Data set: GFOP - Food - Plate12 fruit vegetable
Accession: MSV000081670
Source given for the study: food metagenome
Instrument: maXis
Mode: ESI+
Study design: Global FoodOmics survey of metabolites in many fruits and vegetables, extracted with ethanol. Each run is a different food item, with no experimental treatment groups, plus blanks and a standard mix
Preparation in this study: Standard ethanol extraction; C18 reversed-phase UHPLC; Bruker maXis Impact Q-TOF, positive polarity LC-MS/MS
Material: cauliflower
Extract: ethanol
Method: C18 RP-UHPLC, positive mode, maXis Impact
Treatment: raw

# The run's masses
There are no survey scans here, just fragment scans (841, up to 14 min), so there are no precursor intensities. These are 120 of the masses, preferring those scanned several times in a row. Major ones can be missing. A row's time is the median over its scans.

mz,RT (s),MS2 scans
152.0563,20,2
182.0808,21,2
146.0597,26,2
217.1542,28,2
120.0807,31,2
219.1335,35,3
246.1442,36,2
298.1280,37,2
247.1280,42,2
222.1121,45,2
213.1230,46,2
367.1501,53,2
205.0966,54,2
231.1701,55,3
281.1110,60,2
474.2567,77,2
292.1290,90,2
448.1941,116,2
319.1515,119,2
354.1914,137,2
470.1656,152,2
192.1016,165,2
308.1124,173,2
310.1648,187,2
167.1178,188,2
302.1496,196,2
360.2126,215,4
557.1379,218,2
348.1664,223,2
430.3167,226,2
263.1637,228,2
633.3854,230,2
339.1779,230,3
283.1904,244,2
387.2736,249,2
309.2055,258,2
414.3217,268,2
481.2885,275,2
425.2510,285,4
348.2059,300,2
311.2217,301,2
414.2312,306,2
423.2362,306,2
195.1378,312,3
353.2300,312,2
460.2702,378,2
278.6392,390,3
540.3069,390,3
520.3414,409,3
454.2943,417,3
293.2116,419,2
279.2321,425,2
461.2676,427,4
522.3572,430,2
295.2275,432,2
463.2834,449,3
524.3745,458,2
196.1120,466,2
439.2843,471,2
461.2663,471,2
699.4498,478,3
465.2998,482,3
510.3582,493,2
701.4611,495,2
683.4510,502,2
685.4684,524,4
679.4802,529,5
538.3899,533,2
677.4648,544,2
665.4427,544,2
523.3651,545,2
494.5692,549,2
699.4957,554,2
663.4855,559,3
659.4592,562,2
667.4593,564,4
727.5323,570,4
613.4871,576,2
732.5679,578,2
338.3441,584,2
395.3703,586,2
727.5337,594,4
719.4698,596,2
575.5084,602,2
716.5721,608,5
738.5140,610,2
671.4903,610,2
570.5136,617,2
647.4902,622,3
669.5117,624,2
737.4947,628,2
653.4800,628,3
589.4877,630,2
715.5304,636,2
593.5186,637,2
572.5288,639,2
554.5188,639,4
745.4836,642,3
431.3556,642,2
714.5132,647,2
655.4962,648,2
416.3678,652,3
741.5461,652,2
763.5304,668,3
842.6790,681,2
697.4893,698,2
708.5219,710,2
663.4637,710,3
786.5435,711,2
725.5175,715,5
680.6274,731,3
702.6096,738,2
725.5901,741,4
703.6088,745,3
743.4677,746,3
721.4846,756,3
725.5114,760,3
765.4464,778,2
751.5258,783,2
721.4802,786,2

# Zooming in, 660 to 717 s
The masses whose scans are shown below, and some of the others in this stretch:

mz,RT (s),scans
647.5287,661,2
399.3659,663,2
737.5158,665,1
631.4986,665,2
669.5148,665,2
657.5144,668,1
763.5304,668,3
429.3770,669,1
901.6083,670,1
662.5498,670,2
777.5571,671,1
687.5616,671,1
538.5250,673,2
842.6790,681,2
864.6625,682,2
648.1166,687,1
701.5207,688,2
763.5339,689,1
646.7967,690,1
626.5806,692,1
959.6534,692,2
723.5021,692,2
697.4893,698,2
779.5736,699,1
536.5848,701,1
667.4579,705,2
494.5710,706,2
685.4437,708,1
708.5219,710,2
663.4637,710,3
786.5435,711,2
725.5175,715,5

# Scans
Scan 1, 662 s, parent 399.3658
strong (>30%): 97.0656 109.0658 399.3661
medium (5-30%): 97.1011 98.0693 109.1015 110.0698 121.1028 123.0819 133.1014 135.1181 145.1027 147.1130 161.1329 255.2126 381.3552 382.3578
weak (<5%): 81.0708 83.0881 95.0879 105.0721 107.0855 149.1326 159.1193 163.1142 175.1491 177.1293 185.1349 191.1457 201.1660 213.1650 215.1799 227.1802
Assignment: [M+H]+ of C28H46O; best candidate, uncertain: campest-4-en-3-one, CC(C)C(C)CCC(C)C1CCC2C3CCC4=CC(=O)CCC4(C)C3CCC12C. Likely class: Steroids and steroid derivatives.
Fragment ions:
- 97.0656: C6H9O+
- 97.1011: C7H13+
- 109.0658: C7H9O+
- 109.1015: C8H13+
- 123.0819: C8H11O+
- 133.1014: C10H13+
- 135.1181: C10H15+
- 145.1027: C11H13+
- 149.1326: C11H17+
- 161.1329: C12H17+
- 215.1799: C16H23+
- 255.2126: C19H27+
- 381.3552: C28H45+ loss of H2O
- 399.3661: precursor
Ranked candidates for C28H46O [M+H]+:
- campest-4-en-3-one, CC(C)C(C)CCC(C)C1CCC2C3CCC4=CC(=O)CCC4(C)C3CCC12C 0.68
- CCC(C)CCCC(C)C1CCC2C3CCC4=CC(=O)CCC4(C)C3CCC12C 0.03
- something else 0.29

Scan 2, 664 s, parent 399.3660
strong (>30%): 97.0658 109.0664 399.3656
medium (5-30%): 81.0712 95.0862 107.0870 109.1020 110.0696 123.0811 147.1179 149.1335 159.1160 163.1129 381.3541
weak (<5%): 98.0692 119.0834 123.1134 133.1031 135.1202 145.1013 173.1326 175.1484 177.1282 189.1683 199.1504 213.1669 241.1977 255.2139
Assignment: Ion formula C28H47O+; adduct and structure open.

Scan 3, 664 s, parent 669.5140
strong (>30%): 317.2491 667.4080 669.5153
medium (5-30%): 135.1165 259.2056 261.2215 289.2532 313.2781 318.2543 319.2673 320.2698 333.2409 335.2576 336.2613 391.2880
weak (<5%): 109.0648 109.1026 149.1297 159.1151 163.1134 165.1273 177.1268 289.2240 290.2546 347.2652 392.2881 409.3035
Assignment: Ion formula probably C42H69O6+.
Fragment ions:
- 109.0648: C7H9O+
- 135.1165: C10H15+
- 165.1273: C11H17O+
- 259.2056: C18H27O+
- 261.2215: C18H29O+
- 289.2532: C20H33O+
- 317.2491: C21H33O2+
- 333.2409: C21H33O3+
- 335.2576: C21H35O3+
- 391.2880: C24H39O4+
- 669.5153: precursor

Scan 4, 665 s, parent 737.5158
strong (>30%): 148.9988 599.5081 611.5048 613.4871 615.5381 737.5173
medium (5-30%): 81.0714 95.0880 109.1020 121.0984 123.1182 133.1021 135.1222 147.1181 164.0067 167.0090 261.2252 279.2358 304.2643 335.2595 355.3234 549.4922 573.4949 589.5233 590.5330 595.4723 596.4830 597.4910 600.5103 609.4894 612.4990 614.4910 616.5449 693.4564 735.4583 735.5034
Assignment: Small ions: 147.1181 C11H15+, 133.1021 C10H13+, 123.1182 C9H15+, 109.1020 C8H13+. No formula scored well. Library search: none.

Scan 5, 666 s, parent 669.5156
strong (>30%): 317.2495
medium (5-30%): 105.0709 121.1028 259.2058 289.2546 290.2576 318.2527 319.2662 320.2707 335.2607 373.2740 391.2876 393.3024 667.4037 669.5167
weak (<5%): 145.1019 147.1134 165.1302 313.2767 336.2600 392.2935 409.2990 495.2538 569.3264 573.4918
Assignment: Ion formula probably C42H69O6+.
Fragment ions:
- 105.0709: C8H9+
- 145.1019: C11H13+
- 259.2058: C18H27O+
- 289.2546: C20H33O+
- 313.2767: C19H37O3+
- 317.2495: C21H33O2+
- 319.2662: C21H35O2+
- 335.2607: C21H35O3+
- 373.2740: C24H37O3+
- 391.2876: C24H39O4+
- 393.3024: C24H41O4+
- 669.5167: precursor

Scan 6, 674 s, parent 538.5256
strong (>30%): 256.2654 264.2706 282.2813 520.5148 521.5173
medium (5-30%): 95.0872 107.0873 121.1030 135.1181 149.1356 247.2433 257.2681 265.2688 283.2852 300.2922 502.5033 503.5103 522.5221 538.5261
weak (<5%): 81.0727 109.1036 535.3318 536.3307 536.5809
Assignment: Neutral losses: H2O to 520.5148, 2 H2O to 502.5033. Small ions: 135.1181 C10H15+. No formula scored well. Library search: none.

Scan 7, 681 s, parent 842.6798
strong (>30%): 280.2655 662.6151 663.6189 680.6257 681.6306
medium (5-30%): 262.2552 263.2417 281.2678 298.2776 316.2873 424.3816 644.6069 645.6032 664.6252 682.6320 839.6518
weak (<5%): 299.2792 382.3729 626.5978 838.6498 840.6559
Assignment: Neutral losses: C6H10O5 to 680.6257, C6H12O6 to 662.6151. No formula scored well. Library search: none.

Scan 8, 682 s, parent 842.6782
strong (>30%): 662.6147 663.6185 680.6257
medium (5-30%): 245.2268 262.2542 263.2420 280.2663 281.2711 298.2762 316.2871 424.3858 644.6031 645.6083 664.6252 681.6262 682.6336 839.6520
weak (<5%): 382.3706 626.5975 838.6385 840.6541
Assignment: Neutral losses: C6H10O5 to 680.6257, C6H12O6 to 662.6147. No formula scored well. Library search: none.

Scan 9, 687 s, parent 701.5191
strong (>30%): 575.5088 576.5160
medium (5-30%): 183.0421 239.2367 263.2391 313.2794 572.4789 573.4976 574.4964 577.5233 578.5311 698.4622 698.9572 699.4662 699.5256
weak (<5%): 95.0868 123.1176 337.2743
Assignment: C39H74O8P+; most likely C39H73O8P as [M+H]+. No structure assigned. Likely class: Glycerophospholipids.
Fragment ions:
- 183.0421: C5H12O5P+
- 239.2367: C16H31O+
- 263.2391: C18H31O+
- 337.2743: C21H37O3+
- 573.4976: C34H70O4P+
- 575.5088: C37H67O4+
- 577.5233: C37H69O4+

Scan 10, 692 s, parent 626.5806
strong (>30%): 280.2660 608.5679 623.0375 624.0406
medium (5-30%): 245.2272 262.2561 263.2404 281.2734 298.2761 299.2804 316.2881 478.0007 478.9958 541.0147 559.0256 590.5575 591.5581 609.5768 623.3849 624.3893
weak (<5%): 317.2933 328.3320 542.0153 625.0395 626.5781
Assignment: Neutral losses: H2O to 608.5679, 2 H2O to 590.5575. No formula scored well. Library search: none.

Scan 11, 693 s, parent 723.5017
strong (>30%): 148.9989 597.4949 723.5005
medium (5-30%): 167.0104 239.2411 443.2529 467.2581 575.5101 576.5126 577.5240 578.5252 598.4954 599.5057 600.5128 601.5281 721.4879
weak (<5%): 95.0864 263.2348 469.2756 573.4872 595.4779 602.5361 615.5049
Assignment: Ion formula probably C41H72O8P+. The call may need more than this one scan.
Fragment ions:
- 148.9989: C4H6O4P+
- 167.0104: C4H8O5P+
- 443.2529: C23H40O6P+
- 467.2581: C25H40O6P+
- 577.5240: C37H69O4+
- 595.4779: C39H63O4+
- 599.5057: C39H67O4+
- 723.5005: precursor
Ranked candidates for C41H71O8P [M+H]+:
- CCC=CCC=CCC=CCCCCCCCC(=O)OC(COC(=O)CCCCCCCC=CCC=CCCCCC)COP(=O)(O)OCC 0.15
- something else 0.85

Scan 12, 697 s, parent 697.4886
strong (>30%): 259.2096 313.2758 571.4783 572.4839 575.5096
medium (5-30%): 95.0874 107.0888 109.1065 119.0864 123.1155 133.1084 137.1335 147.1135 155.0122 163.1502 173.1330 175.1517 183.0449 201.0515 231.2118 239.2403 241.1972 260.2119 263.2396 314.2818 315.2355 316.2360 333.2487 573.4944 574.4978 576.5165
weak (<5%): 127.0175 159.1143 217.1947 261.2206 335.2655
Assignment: Small ions: 173.1330 C13H17+, 137.1335 C10H17+, 119.0864 C9H11+. No formula scored well. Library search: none.

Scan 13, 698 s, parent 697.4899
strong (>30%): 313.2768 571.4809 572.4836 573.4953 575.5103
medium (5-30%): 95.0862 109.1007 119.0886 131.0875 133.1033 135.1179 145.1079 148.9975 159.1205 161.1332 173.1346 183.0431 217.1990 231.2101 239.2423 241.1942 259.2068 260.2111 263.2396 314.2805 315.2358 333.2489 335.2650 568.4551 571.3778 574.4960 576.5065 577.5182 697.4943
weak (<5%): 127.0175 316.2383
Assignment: Small ions: 161.1332 C12H17+, 145.1079 C5H13N4O+, 135.1179 C10H15+, 95.0862 C7H11+. No formula scored well. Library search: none.

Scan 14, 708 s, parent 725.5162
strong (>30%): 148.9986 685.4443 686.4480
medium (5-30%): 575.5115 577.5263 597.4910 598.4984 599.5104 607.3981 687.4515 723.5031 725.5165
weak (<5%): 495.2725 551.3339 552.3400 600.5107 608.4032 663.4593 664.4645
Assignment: Ion formula probably C39H75NaO8P+. Some main peaks are unassigned, so the spectrum may be mixed.

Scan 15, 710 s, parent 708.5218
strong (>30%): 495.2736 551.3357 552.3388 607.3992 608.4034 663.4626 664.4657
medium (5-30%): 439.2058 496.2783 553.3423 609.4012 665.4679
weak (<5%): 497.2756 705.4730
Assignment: Neutral losses: C2H7N to 663.4626. Candidate ion formulas, none certain: C37H75NO9P+, score 0.11. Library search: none.

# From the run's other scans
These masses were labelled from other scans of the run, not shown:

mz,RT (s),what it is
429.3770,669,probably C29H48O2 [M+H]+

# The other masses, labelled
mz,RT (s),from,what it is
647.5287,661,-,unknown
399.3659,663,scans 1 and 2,"tentatively campest-4-en-3-one, C28H46O [M+H]+"
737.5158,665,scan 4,unknown
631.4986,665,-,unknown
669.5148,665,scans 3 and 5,tentatively C42H69O6+
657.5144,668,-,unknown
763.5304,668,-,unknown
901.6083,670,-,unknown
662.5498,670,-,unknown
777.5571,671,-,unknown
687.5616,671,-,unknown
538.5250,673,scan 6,unknown
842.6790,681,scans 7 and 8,unknown
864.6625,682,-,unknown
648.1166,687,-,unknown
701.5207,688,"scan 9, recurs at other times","probably C39H73O8P [M+H]+ (perhaps background, or a peak's tail)"
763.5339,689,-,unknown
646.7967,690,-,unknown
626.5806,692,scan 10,unknown
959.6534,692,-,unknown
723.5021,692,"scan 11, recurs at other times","tentatively C41H72O8P+ (perhaps background, or a peak's tail)"
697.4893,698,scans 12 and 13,unknown
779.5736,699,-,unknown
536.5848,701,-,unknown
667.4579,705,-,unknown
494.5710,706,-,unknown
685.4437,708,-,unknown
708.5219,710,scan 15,unknown
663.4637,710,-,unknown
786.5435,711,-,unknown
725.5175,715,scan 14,tentatively C39H75NaO8P+ (the spectrum may be mixed)